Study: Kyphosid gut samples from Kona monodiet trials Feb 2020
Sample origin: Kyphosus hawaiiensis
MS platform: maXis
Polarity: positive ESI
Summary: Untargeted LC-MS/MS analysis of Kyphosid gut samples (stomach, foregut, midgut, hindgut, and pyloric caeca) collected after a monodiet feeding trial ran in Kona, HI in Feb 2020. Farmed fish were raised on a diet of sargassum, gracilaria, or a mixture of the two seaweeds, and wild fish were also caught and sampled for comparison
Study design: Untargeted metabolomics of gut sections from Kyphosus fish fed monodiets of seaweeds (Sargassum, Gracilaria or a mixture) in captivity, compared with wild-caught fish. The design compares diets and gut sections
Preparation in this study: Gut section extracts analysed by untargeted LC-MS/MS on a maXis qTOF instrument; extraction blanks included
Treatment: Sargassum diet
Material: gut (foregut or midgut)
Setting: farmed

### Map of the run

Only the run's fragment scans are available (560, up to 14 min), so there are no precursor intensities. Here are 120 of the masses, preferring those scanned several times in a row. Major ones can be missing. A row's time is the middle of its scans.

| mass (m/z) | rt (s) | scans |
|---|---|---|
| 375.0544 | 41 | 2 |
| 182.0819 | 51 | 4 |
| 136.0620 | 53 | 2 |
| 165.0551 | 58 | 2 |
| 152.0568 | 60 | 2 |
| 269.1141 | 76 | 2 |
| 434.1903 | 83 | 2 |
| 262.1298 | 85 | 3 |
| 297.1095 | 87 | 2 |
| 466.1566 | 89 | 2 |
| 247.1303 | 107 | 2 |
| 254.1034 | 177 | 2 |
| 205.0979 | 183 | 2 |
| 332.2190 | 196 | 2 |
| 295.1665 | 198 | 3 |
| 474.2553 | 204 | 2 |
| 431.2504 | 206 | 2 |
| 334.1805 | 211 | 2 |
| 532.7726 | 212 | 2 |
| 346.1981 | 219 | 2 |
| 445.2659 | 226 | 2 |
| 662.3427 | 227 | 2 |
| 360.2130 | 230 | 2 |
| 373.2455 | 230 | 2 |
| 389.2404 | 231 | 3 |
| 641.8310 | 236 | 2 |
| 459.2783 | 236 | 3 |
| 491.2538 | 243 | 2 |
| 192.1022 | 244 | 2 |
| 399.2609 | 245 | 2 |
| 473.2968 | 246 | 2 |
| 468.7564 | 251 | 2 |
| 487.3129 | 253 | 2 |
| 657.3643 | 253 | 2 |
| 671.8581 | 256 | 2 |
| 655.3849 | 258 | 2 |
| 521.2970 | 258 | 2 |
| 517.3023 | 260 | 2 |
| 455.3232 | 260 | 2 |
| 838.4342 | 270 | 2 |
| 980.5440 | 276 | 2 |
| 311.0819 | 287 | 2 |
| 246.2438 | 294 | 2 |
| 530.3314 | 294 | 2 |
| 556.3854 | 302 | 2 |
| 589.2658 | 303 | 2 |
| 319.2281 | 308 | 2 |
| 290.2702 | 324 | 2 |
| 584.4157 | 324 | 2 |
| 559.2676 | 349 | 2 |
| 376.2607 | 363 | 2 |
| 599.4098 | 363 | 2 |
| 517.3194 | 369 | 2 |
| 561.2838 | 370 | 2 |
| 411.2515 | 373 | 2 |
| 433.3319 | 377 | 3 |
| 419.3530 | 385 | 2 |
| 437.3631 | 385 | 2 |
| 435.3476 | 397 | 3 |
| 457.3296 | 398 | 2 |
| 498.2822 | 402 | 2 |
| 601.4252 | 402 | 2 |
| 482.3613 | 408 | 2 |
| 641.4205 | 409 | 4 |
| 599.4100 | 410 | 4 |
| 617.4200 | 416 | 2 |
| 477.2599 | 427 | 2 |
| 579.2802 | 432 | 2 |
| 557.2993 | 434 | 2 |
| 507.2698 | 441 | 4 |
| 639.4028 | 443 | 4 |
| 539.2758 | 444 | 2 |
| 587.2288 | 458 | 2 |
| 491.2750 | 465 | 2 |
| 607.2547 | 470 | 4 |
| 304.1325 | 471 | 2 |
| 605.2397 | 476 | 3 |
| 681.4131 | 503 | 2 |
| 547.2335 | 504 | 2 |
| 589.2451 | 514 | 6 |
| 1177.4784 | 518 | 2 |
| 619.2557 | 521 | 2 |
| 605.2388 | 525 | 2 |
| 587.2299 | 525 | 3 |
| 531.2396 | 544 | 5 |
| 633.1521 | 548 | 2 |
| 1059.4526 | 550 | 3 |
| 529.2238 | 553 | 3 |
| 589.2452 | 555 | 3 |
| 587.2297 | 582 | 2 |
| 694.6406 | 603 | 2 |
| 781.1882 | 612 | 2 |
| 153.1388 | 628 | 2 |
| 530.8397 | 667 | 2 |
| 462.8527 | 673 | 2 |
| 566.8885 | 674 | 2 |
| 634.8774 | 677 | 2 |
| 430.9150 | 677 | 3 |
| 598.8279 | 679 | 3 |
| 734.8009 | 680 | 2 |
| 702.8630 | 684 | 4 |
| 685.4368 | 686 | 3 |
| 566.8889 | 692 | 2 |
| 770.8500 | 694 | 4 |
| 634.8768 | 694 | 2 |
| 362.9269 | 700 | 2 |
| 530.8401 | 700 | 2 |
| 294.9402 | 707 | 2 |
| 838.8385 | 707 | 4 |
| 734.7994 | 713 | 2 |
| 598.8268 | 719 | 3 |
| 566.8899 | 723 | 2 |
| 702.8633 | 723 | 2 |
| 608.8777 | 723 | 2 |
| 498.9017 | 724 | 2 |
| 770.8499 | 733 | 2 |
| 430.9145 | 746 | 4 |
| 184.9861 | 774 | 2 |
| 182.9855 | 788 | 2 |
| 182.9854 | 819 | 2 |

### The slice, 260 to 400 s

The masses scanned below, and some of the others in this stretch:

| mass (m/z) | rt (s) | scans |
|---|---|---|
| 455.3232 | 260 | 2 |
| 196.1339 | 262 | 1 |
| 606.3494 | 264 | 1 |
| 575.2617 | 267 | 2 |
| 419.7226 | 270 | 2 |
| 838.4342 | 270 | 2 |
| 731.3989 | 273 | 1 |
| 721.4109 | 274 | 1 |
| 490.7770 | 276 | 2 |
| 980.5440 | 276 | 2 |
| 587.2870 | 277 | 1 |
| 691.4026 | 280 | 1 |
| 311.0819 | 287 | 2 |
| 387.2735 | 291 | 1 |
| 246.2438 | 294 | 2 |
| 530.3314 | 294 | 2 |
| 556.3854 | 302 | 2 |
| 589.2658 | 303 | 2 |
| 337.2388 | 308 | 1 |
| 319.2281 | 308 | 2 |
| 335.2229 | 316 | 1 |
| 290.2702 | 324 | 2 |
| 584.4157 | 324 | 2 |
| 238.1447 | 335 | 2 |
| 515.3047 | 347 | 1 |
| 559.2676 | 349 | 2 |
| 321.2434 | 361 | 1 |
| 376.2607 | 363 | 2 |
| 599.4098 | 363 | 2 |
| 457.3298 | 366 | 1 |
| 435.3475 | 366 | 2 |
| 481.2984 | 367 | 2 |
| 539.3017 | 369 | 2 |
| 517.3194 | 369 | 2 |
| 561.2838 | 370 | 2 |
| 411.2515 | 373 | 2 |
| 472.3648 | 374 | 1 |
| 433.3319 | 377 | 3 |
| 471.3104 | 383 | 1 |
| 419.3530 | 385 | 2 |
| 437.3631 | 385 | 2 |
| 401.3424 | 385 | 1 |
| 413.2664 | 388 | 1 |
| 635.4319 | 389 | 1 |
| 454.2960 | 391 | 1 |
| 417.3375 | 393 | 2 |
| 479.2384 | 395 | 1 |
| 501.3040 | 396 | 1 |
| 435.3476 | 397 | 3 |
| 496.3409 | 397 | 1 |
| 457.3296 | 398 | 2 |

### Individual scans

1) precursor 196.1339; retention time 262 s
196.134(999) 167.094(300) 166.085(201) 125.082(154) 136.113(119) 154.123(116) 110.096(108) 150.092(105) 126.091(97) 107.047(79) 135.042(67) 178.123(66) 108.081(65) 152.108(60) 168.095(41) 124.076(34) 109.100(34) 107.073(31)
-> The ion is C11H18NO2+. Estimated probability 0.99.
Fragment ions: 196.134: precursor; 178.123: C11H16NO+ loss of H2O; 167.094: C9H13NO2+•; 154.123: C9H16NO+ loss of C2H2O; 152.108: C9H14NO+ loss of C2H4O; 126.091: C7H12NO+ loss of C4H6O; 124.076: C7H10NO+ loss of C4H8O; 110.096: C7H12N+ loss of C4H6O2; 108.081: C7H10N+ loss of C4H8O2; 107.073: C7H9N+•

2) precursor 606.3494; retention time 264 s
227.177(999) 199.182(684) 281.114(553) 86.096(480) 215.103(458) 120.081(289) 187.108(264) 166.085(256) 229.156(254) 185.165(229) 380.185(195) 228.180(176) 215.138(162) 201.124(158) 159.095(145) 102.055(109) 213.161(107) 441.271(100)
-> C30H48N5O8+; most likely C30H47N5O8 as [M+H]+. No structure assigned. Estimated probability 0.96.
Fragment ions: 441.271: C21H37N4O6+ loss of C9H11NO2; 380.185: C20H28O7+•; 281.114: C13H17N2O5+; 229.156: C14H19N3+•; 227.177: C12H23N2O2+; 215.103: C9H15N2O4+; 201.124: C9H17N2O3+; 187.108: C8H15N2O3+; 185.165: C10H21N2O+; 120.081: C8H10N+; 102.055: C4H8NO2+; 86.096: C5H12N+
Candidates for C30H47N5O8 [M+H]+, with the chance of each: CCC(C)C(NC(=O)C(N)CC(C)C)C(=O)NC(C(=O)NC(CC(=O)O)C(=O)NC(Cc1ccccc1)C(=O)O)C(C)C (in silico): 0.07; CC(C)CC(N)C(=O)NC(CC(C)C)C(=O)NC(C(=O)NC(CC(=O)O)C(=O)NC(Cc1ccccc1)C(=O)O)C(C)C (in silico): 0.06; none of these: 0.87

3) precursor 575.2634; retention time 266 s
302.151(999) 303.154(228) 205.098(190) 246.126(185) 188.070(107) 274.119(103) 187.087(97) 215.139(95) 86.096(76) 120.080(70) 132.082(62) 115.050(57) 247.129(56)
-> The ion is C30H35N6O6+. Estimated probability 0.98. Class: Polypeptides.
Fragment ions: 274.119: C14H16N3O3+; 246.126: C15H18O3+•; 215.139: C10H19N2O3+; 205.098: C11H13N2O2+; 188.070: C11H10NO2+; 187.087: C11H11N2O+; 120.080: C8H10N+; 115.050: C4H7N2O2+; 86.096: C5H12N+

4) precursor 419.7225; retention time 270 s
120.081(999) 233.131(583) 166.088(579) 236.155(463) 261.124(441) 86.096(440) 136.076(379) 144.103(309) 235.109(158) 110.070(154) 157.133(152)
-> Small ions: 120.081 C8H10N+, 86.096 C5H12N+. No confident formula. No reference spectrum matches.

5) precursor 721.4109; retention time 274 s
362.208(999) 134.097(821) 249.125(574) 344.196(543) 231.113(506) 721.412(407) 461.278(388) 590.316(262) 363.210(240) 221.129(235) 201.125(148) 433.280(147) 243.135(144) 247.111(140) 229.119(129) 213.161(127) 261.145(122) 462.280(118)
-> Tentative composition C35H57N6O10+. Estimated probability 0.58.
Fragment ions: 721.412: precursor; 590.316: C29H44N5O8+ loss of C6H13NO2; 362.208: C19H28N3O4+; 344.196: C19H26N3O3+; 249.125: C16H15N3+•; 247.111: C18H15O+; 231.113: C13H15N2O2+; 229.119: C11H13N6+; 221.129: C12H17N2O2+; 134.097: C9H12N+

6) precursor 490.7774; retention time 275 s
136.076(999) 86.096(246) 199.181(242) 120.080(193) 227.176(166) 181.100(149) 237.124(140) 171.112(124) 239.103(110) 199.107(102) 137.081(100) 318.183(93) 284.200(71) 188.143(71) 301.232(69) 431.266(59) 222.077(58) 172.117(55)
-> Small ions: 120.080 C8H10N+, 86.096 C5H12N+. No confident formula. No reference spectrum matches.

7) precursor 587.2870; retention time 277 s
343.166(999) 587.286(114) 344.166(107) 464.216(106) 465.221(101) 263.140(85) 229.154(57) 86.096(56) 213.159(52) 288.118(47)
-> C33H39N4O6+; most likely C33H38N4O6 as [M+H]+. No structure assigned. Estimated probability 0.78.
Fragment ions: 587.286: precursor; 464.216: C26H30N3O5+ loss of C7H9NO; 344.166: C23H22NO2+; 343.166: C19H23N2O4+; 288.118: C11H18N3O6+; 263.140: C14H19N2O3+; 229.154: C11H21N2O3+; 213.159: C11H21N2O2+; 86.096: C5H12N+
Candidates for C33H38N4O6 [M+H]+, with the chance of each: Phycourobilin, C=CC1=C(C)C(CC2=NC(=Cc3[nH]c(CC4NC(=O)C(C)=C4C=C)c(C)c3CCC(=O)O)C(CCC(=O)O)=C2C)NC1=O: 0.28; none of these: 0.72

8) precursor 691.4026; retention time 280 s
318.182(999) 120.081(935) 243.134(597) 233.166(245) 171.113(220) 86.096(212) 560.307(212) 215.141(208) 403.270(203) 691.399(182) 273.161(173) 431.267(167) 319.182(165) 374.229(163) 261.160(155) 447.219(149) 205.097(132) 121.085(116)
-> [M+H]+ of C34H54N6O9; a weak lead is CCC(C)C(N)C(=O)NCC(=O)NC(Cc1ccccc1)C(=O)NC(C(=O)NC(C(=O)NC(CCC(=O)O)C(=O)O)C(C)CC)C(C)CC or something close to it. Estimated probability 0.52.
Fragment ions: 691.399: precursor; 560.307: C28H42N5O7+ loss of C6H13NO2; 447.219: C17H31N6O8+; 374.229: C17H32N3O6+; 318.182: C17H24N3O3+; 273.161: C16H21N2O2+; 261.160: C15H21N2O2+; 233.166: C14H21N2O+; 215.141: C13H17N3+•; 205.097: C11H13N2O2+; 171.113: C8H15N2O2+; 120.081: C8H10N+; 86.096: C5H12N+

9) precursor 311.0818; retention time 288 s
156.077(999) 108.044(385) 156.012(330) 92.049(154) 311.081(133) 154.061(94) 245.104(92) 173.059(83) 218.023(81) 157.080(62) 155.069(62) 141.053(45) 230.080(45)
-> [M+H]+ of C12H14N4O4S, probably Sulfadimethoxine, COc1cc(NS(=O)(=O)c2ccc(N)cc2)nc(OC)n1. Estimated probability 0.79. Class: Benzene and substituted derivatives.
Fragment ions: 311.081: precursor; 245.104: C12H13N4O2+ loss of H2O2S; 218.023: C6H8N3O4S+ from *S(=O)(=O)Nc1cc(OC)nc(OC)n1; 156.077: C6H10N3O2+ from *Nc1cc(OC)nc(OC)n1; 156.012: C6H6NO2S+ from *S(=O)(=O)c1ccc(N)cc1; 154.061: C6H8N3O2+ from *Nc1cc(OC)nc(OC)n1; 108.044: C6H6NO+; 92.049: C6H6N+ from *c1ccc(N)cc1
Candidates for C12H14N4O4S [M+H]+, with the chance of each: Sulfadimethoxine, COc1cc(NS(=O)(=O)c2ccc(N)cc2)nc(OC)n1: 0.79; sulphamoprine, COc1cc(OC)nc(NS(=O)(=O)c2ccc(N)cc2)n1: 0.09; Sulfadoxine, COc1ncnc(NS(=O)(=O)c2ccc(N)cc2)c1OC: 0.05; none of these: 0.07

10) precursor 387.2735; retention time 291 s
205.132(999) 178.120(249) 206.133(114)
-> The ion is C20H36N4NaO2+. Estimated probability 0.98.
Fragment ions: 205.132: C10H18N2NaO+ loss of C10H18N2O; 178.120: C9H17NNaO+

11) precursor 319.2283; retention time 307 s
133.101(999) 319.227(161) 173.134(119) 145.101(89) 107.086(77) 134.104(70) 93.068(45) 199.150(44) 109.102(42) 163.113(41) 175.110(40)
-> Tentative composition C20H31O3+. This ion alone may not settle the call. Estimated probability 0.85.
Fragment ions: 319.227: precursor; 145.101: C11H13+ loss of C9H18O3; 133.101: C10H13+ loss of C10H18O3; 109.102: C8H13+

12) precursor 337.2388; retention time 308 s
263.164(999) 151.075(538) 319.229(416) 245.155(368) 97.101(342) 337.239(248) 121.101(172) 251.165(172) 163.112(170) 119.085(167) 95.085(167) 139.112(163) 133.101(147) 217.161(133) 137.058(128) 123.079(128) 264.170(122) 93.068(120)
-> The ion is C20H33O4+. Estimated probability 1.00.
Fragment ions: 337.239: precursor; 263.164: C16H23O3+ loss of C4H10O; 251.165: C15H23O3+ loss of C5H10O; 163.112: C11H15O+ loss of C9H18O3; 151.075: C9H11O2+ loss of C11H22O2; 139.112: C9H15O+ loss of C11H18O3; 133.101: C10H13+; 121.101: C9H13+; 119.085: C9H11+; 97.101: C7H13+; 95.085: C7H11+

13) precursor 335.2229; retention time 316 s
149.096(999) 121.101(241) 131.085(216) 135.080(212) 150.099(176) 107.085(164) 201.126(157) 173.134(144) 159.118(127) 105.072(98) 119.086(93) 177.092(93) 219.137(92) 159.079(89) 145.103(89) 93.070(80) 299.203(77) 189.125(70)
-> C20H31O4+; most likely C20H30O4 as [M+H]+. No structure assigned. Estimated probability 0.73.
Fragment ions: 219.137: C14H19O2+ loss of C6H12O2; 149.096: C10H13O+ loss of C10H18O3; 135.080: C9H11O+; 131.085: C10H11+; 121.101: C9H13+; 119.086: C9H11+; 107.085: C8H11+; 93.070: C7H9+

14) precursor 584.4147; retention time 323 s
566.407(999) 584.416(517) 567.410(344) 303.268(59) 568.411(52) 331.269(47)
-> C32H58NO8+; most likely C32H57NO8 as [M+H]+. No structure assigned. Estimated probability 0.74.
Fragment ions: 584.416: precursor; 566.407: C32H56NO7+ loss of H2O; 303.268: C21H35O+

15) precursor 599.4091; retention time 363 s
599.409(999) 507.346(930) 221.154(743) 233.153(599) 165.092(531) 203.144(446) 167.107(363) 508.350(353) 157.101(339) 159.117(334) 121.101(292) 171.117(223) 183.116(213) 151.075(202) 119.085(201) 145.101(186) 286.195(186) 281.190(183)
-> The ion is C40H55O4+. Estimated probability 0.96. Class: Prenol lipids.
Fragment ions: 599.409: precursor; 507.346: C33H47O4+ loss of C7H8; 281.190: C20H25O+; 233.153: C15H21O2+; 221.154: C14H21O2+; 203.144: C14H19O+; 183.116: C14H15+; 171.117: C13H15+; 167.107: C10H15O2+; 165.092: C10H13O2+; 159.117: C12H15+; 157.101: C12H13+; 151.075: C9H11O2+; 145.101: C11H13+; 121.101: C9H13+; 119.085: C9H11+

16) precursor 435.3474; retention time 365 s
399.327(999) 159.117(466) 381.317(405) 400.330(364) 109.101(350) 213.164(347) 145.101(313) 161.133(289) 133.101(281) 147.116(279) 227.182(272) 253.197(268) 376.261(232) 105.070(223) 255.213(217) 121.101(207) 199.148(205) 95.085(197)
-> The ion is C27H47O4+. Estimated probability 1.00. Class: Steroids and steroid derivatives.
Fragment ions: 399.327: C27H43O2+ loss of 2 H2O; 381.317: C27H41O+ loss of 3 H2O; 213.164: C16H21+; 199.148: C15H19+; 161.133: C12H17+; 159.117: C12H15+; 147.116: C11H15+; 145.101: C11H13+; 133.101: C10H13+; 121.101: C9H13+; 109.101: C8H13+; 105.070: C8H9+; 95.085: C7H11+

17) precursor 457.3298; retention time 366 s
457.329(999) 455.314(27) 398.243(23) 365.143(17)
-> The ion is C27H46NaO4+. This ion alone may not settle the call.

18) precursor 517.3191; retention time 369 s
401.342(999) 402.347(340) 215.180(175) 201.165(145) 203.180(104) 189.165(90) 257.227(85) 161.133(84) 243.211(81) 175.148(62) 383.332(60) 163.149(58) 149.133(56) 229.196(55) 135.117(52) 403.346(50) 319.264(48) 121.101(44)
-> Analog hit: CARP toxin | CC(CCCC(CO)COS(=O)(=O)O)C1CCC2C3C(O)CC4CC(O)CCC4(C)C3CC(O)C12C | [M+H-H2O]+ | delta +2.0157 | +H2. That gives C27H49O7S+. Likely change: two more hydrogens (a reduced form). The formula is firmer than the structure.
Fragment ions: 401.342: C24H49O2S+ loss of C3O5; 383.332: C24H47OS+ loss of C3H2O6; 257.227: C19H29+; 243.211: C18H27+; 229.196: C17H25+; 215.180: C16H23+; 203.180: C15H23+; 175.148: C13H19+; 161.133: C12H17+; 149.133: C11H17+; 135.117: C10H15+; 121.101: C9H13+

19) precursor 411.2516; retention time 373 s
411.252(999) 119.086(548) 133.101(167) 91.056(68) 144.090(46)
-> Tentative composition C24H36NaO4+. Estimated probability 0.64.
Fragment ions: 411.252: precursor; 133.101: C10H13+; 119.086: C9H11+
Candidates for C24H36O4 [M+Na]+, with the chance of each: CCC1CCC2C3CC=C4CC(OC(=O)CC(=O)O)CCC4(C)C3CCC12C: 0.22; none of these: 0.78

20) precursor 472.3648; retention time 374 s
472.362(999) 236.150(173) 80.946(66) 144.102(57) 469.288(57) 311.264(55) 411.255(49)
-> LDGTS 16:1, C26H49NO6, [M+H]+; lyso-DGTS or lyso-DGTA betaine lipid by its class-specific fragments.
Fragment ions: 472.362: precursor; 236.150: C10H22NO5+; 144.102: C7H14NO2+

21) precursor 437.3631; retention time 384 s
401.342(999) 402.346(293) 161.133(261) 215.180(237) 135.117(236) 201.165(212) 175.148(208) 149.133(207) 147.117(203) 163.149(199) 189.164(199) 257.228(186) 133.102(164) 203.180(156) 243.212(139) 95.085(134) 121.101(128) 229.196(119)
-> [M+H]+ of C27H48O4; a weak lead is CC(CCCC(CO)CO)C1CCC2C3C(O)CC4CC(O)CCC4(C)C3CCC12C or something close to it. Estimated probability 0.52. Class: Steroids and steroid derivatives.
Fragment ions: 401.342: C27H45O2+ loss of 2 H2O; 229.196: C17H25+; 215.180: C16H23+; 203.180: C15H23+; 201.165: C15H21+; 189.164: C14H21+; 175.148: C13H19+; 163.149: C12H19+; 161.133: C12H17+; 149.133: C11H17+; 147.117: C11H15+; 135.117: C10H15+; 133.102: C10H13+; 121.101: C9H13+; 95.085: C7H11+
Candidates for C27H48O4 [M+H]+, with the chance of each: CC(CCCC(CO)CO)C1CCC2C3C(O)CC4CC(O)CCC4(C)C3CCC12C: 0.26; none of these: 0.74

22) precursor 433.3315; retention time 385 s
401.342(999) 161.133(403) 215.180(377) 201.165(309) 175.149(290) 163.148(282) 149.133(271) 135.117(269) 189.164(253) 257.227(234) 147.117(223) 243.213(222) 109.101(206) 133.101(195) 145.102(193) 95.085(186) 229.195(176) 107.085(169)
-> The ion is C27H45O4+. Estimated probability 0.94. Class: Steroids and steroid derivatives.
Fragment ions: 257.227: C19H29+ loss of C8H16O4; 229.195: C17H25+; 215.180: C16H23+; 201.165: C15H21+; 189.164: C14H21+; 175.149: C13H19+; 163.148: C12H19+; 161.133: C12H17+; 149.133: C11H17+; 147.117: C11H15+; 145.102: C11H13+; 135.117: C10H15+; 133.101: C10H13+; 109.101: C8H13+; 107.085: C8H11+; 95.085: C7H11+
Candidates, with the chance of each: C=CCOC(=O)CCC(C)C1CCC2C3CCC4CC(O)CCC4(C)C3CC(O)C12C as [M+H]+: 0.05; CCC(C)C1CCC2C3C(OC(C)=O)CC4CC(OC(C)=O)CCC4(C)C3CCC12C as [M+H]+: 0.05; Isolithocholic acid, acetate-methyl ester, COC(=O)CCC(C)C1CCC2C3CCC4CC(OC(C)=O)CCC4(C)C3CCC12C as [M+H]+: 0.05; 3alpha,7alpha,24-trihydroxy-5beta-cholestan-26-oic acid, CC(CCC(O)C(C)C(=O)O)C1CCC2C3C(O)CC4CC(O)CCC4(C)C3CCC12C as [M+H-H2O]+: 0.03; none of these: 0.82

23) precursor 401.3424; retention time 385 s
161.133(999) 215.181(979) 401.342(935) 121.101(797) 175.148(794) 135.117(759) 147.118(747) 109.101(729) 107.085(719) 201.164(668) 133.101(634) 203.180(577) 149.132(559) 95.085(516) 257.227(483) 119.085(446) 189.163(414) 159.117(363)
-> Elutes with scan 21, and the two masses fit one molecule, C27H48O4, as [M+H]+ there and [M+H-2H2O]+ here. That would make the ion C27H45O2+.
Fragment ions: 401.342: precursor; 257.227: C19H29+ loss of C8H16O2; 203.180: C15H23+ loss of C12H22O2; 201.164: C15H21+; 189.163: C14H21+; 175.148: C13H19+; 161.133: C12H17+; 159.117: C12H15+; 149.132: C11H17+; 135.117: C10H15+; 133.101: C10H13+; 121.101: C9H13+; 119.085: C9H11+; 109.101: C8H13+; 107.085: C8H11+; 95.085: C7H11+
Candidates, with the chance of each: CC(CCCC(CO)CO)C1CCC2C3C(O)CC4CC(O)CCC4(C)C3CCC12C as [M+H-2H2O]+: 0.07; 3beta-Hydroxy-5beta-cholestan-26-oic acid, CC(CCCC(C)C1CCC2C3CCC4CC(O)CCC4(C)C3CCC12C)C(=O)O as [M+H-H2O]+: 0.03; CC(CCCC(CO)CO)C1CCC2C3CCC4CC(O)CCC4(C)C3CC(O)C12C as [M+H-2H2O]+ (in silico): 0.03; none of these: 0.87

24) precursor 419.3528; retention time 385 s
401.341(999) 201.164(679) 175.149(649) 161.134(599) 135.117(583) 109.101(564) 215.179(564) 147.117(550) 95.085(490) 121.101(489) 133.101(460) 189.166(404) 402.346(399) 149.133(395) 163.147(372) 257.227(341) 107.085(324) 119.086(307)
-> Elutes with scan 21, and the two masses fit one molecule, C27H48O4, as [M+H]+ there and [M+H-H2O]+ here. So this ion is probably C27H47O3+.
Fragment ions: 401.341: C27H45O2+ loss of H2O; 257.227: C19H29+ loss of C8H18O3; 215.179: C16H23+; 201.164: C15H21+; 175.149: C13H19+; 163.147: C12H19+; 149.133: C11H17+; 147.117: C11H15+; 135.117: C10H15+; 133.101: C10H13+; 121.101: C9H13+; 119.086: C9H11+; 109.101: C8H13+; 107.085: C8H11+; 95.085: C7H11+

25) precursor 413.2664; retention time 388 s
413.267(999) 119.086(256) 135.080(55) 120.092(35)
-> Tentative composition C24H38NaO4+. A better scan would help confirm this. Estimated probability 0.88.
Fragment ions: 413.267: precursor; 135.080: C9H11O+; 119.086: C9H11+

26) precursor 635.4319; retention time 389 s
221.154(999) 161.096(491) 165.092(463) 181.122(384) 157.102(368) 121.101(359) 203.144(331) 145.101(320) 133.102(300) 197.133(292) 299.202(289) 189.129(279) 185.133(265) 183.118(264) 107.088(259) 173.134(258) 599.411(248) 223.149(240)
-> C40H59O6+; most likely C40H58O6 as [M+H]+. No structure assigned. Estimated probability 0.77. Class: Prenol lipids.
Fragment ions: 599.411: C40H55O4+ loss of 2 H2O; 299.202: C20H27O2+; 221.154: C14H21O2+; 197.133: C15H17+; 185.133: C14H17+; 181.122: C11H17O2+; 161.096: C11H13O+; 157.102: C12H13+; 145.101: C11H13+; 121.101: C9H13+

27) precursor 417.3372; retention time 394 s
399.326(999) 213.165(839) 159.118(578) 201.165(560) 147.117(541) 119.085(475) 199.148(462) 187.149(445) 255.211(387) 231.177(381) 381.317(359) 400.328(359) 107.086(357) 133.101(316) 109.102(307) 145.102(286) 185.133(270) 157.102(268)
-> The ion is C27H45O3+. Estimated probability 1.00. Class: Steroids and steroid derivatives.
Fragment ions: 399.326: C27H43O2+ loss of H2O; 381.317: C27H41O+ loss of 2 H2O; 255.211: C19H27+ loss of C8H18O3; 213.165: C16H21+; 201.165: C15H21+; 199.148: C15H19+; 185.133: C14H17+; 157.102: C12H13+; 147.117: C11H15+; 145.102: C11H13+; 133.101: C10H13+; 119.085: C9H11+; 109.102: C8H13+; 107.086: C8H11+

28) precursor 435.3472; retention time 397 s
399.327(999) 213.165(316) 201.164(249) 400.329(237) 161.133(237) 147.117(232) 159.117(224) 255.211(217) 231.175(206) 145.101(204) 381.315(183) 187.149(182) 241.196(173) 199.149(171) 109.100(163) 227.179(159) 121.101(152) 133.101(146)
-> Putatively Latimerol (C27H48O5, [M+H-H2O]+): CC(CCCC(CO)CO)C1CCC2C3C(O)CC4CC(O)CCC4(C)C3CC(O)C12C Alternative with the same formula: 5beta-Bufol (CC(CCCC(C)(O)CO)C1CCC2C3C(O)CC4CC(O)CCC4(C)C3CC(O)C12C). (Steroids and steroid derivatives).
Fragment ions: 399.327: C27H43O2+ loss of 2 H2O; 381.315: C27H41O+ loss of 3 H2O; 231.175: C16H23O+; 227.179: C17H23+; 213.165: C16H21+; 201.164: C15H21+; 199.149: C15H19+; 187.149: C14H19+; 161.133: C12H17+; 159.117: C12H15+; 147.117: C11H15+; 145.101: C11H13+; 133.101: C10H13+; 121.101: C9H13+; 109.100: C8H13+

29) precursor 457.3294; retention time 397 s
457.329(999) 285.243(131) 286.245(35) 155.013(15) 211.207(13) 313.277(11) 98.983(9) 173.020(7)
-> The ion is C27H46NaO4+. This ion alone may not settle the call. Estimated probability 0.98.
Fragment ions: 457.329: precursor; 285.243: C17H33O3+ loss of C10H13NaO; 173.020: C8H6NaO3+

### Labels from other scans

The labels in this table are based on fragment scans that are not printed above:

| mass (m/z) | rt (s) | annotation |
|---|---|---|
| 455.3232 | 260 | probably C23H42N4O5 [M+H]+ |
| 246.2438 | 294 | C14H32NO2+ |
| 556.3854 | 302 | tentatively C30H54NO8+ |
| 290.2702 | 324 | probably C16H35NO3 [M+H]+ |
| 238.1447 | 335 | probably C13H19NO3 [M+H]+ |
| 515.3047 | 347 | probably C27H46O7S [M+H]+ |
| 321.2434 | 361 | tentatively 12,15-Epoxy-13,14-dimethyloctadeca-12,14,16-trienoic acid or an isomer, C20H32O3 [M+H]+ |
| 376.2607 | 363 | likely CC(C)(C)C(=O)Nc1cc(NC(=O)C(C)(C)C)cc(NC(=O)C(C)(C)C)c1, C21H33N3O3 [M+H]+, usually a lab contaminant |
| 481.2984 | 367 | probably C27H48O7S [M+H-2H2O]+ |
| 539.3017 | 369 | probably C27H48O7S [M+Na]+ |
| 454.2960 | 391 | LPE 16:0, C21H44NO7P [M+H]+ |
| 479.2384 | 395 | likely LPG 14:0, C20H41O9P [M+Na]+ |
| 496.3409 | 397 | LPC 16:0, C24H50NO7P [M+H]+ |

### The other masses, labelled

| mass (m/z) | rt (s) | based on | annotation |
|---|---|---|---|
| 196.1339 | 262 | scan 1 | C11H18NO2+ |
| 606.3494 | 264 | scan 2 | probably C30H47N5O8 [M+H]+ |
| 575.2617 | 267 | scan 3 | C30H35N6O6+ |
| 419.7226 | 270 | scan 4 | not assigned |
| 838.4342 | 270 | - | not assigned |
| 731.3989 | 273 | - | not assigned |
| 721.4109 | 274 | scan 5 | tentatively C35H57N6O10+ |
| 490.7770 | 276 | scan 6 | not assigned |
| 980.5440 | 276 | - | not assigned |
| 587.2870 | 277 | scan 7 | probably C33H38N4O6 [M+H]+ |
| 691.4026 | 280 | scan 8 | tentatively CCC(C)C(N)C(=O)NCC(=O)NC(Cc1ccccc1)C(=O)NC(C(=O)NC(C(=O)NC(CCC(=O)O)C(=O)O)C(C)CC)C(C)CC or an isomer, C34H54N6O9 [M+H]+ |
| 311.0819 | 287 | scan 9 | likely Sulfadimethoxine, C12H14N4O4S [M+H]+, often an added standard |
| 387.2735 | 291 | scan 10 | C20H36N4NaO2+ |
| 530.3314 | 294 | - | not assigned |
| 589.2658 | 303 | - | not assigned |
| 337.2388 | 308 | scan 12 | C20H33O4+ |
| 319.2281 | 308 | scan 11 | tentatively C20H31O3+ |
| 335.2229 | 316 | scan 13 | probably C20H30O4 [M+H]+ |
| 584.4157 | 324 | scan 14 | probably C32H57NO8 [M+H]+ |
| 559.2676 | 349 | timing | probably [M+2Na-H]+ of the molecule that gives 515.3047 (C27H46O7S) |
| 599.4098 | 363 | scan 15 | C40H55O4+ |
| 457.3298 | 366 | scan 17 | probably C27H46NaO4+ |
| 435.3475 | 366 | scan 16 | C27H47O4+ |
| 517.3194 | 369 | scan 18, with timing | probably [M+H]+ of the molecule that gives 539.3017 (C27H48O7S) |
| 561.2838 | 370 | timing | probably [M+2Na-H]+ of the molecule that gives 539.3017 (C27H48O7S) |
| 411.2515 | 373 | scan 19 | tentatively C24H36NaO4+ |
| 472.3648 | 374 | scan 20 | LDGTS 16:1, C26H49NO6 [M+H]+ |
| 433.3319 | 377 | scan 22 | C27H45O4+ |
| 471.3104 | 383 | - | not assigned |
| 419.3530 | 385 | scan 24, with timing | probably [M+H-H2O]+ of the molecule that gives 437.3631 (C27H48O4) |
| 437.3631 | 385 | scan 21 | tentatively CC(CCCC(CO)CO)C1CCC2C3C(O)CC4CC(O)CCC4(C)C3CCC12C or an isomer, C27H48O4 [M+H]+ |
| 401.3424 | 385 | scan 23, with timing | probably [M+H-2H2O]+ of the molecule that gives 437.3631 (C27H48O4) |
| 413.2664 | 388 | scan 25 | tentatively C24H38NaO4+ |
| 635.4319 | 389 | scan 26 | probably C40H58O6 [M+H]+ |
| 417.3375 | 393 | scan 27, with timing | probably [M+H-2H2O]+ of the molecule that gives 435.3476 (putatively Latimerol or an isomer) |
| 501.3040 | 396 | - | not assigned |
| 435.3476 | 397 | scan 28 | putatively Latimerol or an isomer, C27H48O5 [M+H-H2O]+ |
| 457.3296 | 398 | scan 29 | probably C27H46NaO4+ |

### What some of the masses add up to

- At 347 s, 2 masses probably come from one molecule, C27H46O7S: 515.3047 [M+H]+ and 559.2676 [M+2Na-H]+.
- At 369 s, 3 masses probably come from one molecule, C27H48O7S: 539.3017 [M+Na]+, 517.3194 [M+H]+ and 561.2838 [M+2Na-H]+.
- At 385 s, 3 masses probably come from one molecule, tentatively CC(CCCC(CO)CO)C1CCC2C3C(O)CC4CC(O)CCC4(C)C3CCC12C or an isomer (C27H48O4): 437.3631 [M+H]+, 419.3530 [M+H-H2O]+ and 401.3424 [M+H-2H2O]+.
- At 397 s, 2 masses probably come from one molecule, putatively Latimerol or an isomer (C27H48O5): 435.3476 [M+H-H2O]+ and 417.3375 [M+H-2H2O]+.